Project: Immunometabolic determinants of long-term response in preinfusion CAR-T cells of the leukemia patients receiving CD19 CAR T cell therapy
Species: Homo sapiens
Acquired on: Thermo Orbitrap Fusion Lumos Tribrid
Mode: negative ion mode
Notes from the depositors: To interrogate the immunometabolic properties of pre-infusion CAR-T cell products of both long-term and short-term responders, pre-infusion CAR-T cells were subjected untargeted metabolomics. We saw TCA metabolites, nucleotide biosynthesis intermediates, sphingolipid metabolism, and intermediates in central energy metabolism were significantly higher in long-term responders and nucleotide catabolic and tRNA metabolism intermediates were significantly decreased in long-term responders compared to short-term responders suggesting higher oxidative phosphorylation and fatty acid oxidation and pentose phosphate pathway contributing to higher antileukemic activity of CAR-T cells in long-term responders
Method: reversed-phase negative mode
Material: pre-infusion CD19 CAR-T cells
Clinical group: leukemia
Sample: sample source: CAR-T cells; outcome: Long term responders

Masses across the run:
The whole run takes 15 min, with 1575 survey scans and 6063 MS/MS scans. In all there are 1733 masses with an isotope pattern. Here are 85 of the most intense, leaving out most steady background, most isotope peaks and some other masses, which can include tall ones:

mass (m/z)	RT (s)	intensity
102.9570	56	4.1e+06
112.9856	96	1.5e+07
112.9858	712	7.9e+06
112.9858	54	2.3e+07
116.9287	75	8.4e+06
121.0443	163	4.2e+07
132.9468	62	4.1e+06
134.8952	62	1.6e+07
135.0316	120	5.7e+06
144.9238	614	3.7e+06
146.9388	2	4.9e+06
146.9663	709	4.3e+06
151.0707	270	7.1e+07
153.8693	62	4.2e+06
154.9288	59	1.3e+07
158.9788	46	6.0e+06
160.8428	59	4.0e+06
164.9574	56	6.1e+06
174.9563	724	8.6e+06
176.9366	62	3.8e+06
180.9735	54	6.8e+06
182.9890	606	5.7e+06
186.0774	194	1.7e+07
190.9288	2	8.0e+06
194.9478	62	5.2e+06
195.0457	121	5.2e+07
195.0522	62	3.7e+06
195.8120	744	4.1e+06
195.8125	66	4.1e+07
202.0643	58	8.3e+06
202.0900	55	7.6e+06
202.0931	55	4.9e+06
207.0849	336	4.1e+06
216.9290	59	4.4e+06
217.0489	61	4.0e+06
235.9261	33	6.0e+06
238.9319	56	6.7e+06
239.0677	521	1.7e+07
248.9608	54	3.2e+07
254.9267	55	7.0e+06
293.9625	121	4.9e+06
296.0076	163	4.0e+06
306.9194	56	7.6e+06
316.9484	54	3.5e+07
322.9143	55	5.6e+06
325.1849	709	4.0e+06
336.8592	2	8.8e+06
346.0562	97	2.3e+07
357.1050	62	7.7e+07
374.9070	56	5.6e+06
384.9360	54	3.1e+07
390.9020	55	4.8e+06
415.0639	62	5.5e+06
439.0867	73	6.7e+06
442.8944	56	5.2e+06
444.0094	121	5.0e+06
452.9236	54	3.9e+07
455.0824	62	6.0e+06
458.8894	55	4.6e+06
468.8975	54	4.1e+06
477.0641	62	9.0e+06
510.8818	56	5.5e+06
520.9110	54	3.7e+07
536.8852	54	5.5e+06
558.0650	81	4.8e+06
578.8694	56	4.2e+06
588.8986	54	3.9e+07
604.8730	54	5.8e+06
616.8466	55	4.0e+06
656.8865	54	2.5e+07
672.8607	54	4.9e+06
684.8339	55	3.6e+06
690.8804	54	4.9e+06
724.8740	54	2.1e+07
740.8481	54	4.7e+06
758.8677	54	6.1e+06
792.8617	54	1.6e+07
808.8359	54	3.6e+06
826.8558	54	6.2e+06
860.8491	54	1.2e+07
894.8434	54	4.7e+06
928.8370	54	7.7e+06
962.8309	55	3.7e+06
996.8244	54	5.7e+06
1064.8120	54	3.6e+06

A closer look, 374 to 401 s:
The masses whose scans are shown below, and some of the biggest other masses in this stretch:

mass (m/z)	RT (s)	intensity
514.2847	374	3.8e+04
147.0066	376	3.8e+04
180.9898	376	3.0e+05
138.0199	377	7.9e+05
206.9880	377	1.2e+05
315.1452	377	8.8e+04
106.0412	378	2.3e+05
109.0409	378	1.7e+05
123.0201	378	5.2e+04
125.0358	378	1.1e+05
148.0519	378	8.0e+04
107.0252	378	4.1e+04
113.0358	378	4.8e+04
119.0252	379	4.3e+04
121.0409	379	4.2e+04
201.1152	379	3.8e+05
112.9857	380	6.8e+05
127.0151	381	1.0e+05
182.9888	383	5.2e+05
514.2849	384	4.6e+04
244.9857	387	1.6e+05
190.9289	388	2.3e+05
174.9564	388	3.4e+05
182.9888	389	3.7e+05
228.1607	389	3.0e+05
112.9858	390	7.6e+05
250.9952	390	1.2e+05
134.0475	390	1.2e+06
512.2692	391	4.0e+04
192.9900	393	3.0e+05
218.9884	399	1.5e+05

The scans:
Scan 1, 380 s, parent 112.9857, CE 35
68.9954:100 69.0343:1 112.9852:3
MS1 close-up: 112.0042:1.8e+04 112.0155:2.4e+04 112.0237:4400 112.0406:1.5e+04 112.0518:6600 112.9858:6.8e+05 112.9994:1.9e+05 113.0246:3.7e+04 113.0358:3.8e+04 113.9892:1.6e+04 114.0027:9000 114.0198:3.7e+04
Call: Likely Trifluoroacetic acid, O=C(O)C(F)(F)F (C2HF3O2, [M-H]-). Class: Carboxylic acids and derivatives. A better scan would help confirm this.
Possible structures for C2HF3O2 [M-H]- (probability):
  Trifluoroacetic acid, O=C(O)C(F)(F)F 77%
  none of these 23%

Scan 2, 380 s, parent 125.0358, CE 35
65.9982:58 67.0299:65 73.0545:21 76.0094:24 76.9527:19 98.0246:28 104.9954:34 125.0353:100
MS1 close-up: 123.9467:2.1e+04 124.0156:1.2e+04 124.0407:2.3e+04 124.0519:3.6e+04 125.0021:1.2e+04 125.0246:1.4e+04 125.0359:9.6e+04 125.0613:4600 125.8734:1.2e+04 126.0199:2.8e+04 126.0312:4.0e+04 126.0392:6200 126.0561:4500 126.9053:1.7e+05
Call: The ion is C5H5N2O2-. A better scan would help confirm this.

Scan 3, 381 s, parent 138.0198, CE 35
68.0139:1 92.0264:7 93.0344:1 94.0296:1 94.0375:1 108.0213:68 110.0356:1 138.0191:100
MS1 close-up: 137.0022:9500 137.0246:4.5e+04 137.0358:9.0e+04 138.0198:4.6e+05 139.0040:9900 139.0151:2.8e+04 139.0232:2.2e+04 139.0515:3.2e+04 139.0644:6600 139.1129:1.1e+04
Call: The ion is C6H4NO3-. A better scan would help confirm this.

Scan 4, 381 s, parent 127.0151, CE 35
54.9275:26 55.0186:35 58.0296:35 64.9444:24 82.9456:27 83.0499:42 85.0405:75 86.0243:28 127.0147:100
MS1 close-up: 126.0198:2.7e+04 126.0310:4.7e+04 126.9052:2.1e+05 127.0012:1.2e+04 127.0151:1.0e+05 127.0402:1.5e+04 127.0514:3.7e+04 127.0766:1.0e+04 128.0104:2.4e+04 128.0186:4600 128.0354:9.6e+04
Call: Ion formula probably C4H3N2O3-. The spectrum may be mixed.

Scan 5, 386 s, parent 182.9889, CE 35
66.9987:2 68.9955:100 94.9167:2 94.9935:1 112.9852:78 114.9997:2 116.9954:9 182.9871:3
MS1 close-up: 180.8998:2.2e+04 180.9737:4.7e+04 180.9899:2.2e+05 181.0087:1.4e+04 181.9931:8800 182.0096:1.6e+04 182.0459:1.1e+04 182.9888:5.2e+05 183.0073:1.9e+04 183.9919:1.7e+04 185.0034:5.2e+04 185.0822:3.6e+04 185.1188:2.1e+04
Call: The ion is C3HF6O2-. Class: Organooxygen compounds.

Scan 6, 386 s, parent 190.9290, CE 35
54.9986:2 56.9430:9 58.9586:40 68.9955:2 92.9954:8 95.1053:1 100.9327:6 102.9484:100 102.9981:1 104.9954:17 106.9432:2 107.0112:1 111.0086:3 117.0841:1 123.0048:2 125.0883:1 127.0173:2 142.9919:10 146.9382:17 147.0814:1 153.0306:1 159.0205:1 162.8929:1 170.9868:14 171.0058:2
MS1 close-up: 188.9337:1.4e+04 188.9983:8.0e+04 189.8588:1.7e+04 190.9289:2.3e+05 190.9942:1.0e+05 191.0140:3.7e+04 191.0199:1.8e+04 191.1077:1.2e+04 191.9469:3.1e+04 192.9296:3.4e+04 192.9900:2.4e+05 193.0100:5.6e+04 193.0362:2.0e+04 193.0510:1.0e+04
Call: Reads as inorganic or metal-containing ion.

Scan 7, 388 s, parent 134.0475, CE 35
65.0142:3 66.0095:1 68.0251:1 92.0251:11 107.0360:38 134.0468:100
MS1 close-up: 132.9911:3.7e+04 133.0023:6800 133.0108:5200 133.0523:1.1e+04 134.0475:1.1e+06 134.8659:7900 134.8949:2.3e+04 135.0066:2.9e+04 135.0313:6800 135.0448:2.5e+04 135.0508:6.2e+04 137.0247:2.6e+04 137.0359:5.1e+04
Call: Adenine, Nc1nc[nH]c2ncnc1-2; C5H5N5, [M-H]-. No standard was run.
Possible structures for C5H5N5 [M-H]- (probability):
  Adenine, Nc1nc[nH]c2ncnc1-2 95%
  none of these 5%

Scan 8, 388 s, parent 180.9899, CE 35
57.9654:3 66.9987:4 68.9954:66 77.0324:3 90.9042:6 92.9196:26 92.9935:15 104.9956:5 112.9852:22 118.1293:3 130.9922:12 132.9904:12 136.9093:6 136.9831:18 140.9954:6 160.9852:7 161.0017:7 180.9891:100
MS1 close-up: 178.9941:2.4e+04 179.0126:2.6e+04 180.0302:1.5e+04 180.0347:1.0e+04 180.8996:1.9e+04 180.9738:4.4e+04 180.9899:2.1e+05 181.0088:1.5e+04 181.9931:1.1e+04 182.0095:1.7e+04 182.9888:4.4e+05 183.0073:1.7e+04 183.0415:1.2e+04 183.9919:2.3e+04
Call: The ion is C4F7-. This ion alone may not settle the call.

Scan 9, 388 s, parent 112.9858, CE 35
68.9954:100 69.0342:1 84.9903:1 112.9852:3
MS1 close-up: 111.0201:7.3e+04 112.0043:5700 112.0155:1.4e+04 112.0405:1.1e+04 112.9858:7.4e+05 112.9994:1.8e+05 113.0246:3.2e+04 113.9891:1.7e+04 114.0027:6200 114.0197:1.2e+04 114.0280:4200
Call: The ion is C2F3O2-. Class: Carboxylic acids and derivatives. May be an in-source fragment.

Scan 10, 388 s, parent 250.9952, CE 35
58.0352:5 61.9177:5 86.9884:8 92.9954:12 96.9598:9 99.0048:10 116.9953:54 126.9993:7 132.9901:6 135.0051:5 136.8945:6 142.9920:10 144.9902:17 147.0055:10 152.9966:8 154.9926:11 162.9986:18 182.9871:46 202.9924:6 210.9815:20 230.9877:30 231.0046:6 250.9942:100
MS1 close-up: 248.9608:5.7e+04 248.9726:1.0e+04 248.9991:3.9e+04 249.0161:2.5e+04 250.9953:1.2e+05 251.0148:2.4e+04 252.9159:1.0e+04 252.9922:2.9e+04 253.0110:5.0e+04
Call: Ion formula probably C7H2F7O2-.

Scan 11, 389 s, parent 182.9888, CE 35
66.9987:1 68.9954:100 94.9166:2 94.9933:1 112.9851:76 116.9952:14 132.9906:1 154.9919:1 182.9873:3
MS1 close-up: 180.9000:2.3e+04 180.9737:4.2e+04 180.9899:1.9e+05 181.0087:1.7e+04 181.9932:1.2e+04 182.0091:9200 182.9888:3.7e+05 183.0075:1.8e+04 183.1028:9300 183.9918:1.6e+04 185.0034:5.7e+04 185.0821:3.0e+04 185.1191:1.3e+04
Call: The ion is C3HF6O2-. Class: Organooxygen compounds.

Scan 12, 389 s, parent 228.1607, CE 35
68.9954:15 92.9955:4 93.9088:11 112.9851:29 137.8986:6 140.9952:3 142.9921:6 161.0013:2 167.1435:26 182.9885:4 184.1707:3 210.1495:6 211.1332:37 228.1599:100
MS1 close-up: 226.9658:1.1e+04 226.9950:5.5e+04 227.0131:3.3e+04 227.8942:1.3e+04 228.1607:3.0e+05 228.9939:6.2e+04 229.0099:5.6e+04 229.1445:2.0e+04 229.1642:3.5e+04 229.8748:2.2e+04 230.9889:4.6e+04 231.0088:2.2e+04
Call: Ion C12H22NO3-, likely [M-H]- of C12H23NO3; structure open.

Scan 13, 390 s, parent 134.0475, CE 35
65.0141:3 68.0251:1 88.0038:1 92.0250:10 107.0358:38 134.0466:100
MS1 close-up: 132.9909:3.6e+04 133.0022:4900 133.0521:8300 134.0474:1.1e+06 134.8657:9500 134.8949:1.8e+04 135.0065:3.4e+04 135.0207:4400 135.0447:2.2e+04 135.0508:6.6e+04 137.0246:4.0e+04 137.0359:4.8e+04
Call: Adenine, Nc1nc[nH]c2ncnc1-2; C5H5N5, [M-H]-. No standard was run.
Possible structures for C5H5N5 [M-H]- (probability):
  Adenine, Nc1nc[nH]c2ncnc1-2 95%
  none of these 5%

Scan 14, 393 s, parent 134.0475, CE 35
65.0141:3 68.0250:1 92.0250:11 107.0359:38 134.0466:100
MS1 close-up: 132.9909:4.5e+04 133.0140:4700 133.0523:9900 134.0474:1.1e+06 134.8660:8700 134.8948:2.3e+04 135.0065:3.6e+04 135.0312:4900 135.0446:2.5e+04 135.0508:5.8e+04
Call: Adenine, Nc1nc[nH]c2ncnc1-2; C5H5N5, [M-H]-. No standard was run.
Possible structures for C5H5N5 [M-H]- (probability):
  Adenine, Nc1nc[nH]c2ncnc1-2 95%
  none of these 5%

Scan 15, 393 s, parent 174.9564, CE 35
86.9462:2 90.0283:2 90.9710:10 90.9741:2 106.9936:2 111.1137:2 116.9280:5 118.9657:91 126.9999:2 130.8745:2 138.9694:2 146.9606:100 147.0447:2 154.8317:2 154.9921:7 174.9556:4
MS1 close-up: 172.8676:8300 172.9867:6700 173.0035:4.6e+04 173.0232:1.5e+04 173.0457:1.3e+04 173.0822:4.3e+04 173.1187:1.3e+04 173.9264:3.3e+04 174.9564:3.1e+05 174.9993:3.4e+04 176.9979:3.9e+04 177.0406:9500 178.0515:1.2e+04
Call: Reads as calcium adduct ion (CaC3H3O6-).

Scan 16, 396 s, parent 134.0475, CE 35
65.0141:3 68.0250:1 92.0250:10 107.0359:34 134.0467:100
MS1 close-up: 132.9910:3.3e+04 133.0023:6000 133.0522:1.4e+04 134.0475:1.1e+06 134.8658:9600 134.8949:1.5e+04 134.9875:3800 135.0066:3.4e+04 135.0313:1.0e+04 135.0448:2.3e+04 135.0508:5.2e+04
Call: Adenine, Nc1nc[nH]c2ncnc1-2; C5H5N5, [M-H]-. No standard was run.
Possible structures for C5H5N5 [M-H]- (probability):
  Adenine, Nc1nc[nH]c2ncnc1-2 95%
  none of these 5%

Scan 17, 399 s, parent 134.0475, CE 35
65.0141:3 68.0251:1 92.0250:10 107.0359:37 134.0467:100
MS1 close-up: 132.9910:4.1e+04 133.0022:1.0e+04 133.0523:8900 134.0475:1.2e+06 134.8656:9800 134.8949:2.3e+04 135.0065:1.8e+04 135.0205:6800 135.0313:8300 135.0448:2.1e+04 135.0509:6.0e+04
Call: Adenine, Nc1nc[nH]c2ncnc1-2; C5H5N5, [M-H]-. No standard was run.
Possible structures for C5H5N5 [M-H]- (probability):
  Adenine, Nc1nc[nH]c2ncnc1-2 95%
  none of these 5%

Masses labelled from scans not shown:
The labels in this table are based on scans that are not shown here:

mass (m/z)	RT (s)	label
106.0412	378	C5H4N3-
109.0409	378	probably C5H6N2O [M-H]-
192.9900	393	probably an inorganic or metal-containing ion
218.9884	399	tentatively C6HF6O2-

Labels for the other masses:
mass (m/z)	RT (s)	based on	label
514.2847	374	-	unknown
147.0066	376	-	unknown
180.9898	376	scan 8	probably C4F7-
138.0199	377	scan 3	probably C6H4NO3-
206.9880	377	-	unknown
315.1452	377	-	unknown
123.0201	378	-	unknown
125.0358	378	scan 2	probably C5H5N2O2-
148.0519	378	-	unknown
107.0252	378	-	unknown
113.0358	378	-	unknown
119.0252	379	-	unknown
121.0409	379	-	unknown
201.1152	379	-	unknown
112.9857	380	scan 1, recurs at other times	likely Trifluoroacetic acid, C2HF3O2 [M-H]-, usually a lab contaminant (perhaps background, or a peak's tail)
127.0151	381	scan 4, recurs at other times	tentatively C4H3N2O3- (the spectrum may be mixed) (perhaps background, or a peak's tail)
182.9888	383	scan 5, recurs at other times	C3HF6O2- (perhaps background, or a peak's tail)
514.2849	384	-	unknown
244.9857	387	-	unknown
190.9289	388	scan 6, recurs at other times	probably an inorganic or metal-containing ion (perhaps background, or a peak's tail)
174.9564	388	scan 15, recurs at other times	probably a calcium adduct ion (perhaps background, or a peak's tail)
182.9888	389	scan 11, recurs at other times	C3HF6O2- (perhaps background, or a peak's tail)
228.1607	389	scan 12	probably C12H23NO3 [M-H]-
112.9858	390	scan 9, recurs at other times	C2F3O2- (perhaps background, or a peak's tail)
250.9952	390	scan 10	tentatively C7H2F7O2-
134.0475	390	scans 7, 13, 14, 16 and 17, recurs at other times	Adenine, C5H5N5 [M-H]- (perhaps background, or a peak's tail)
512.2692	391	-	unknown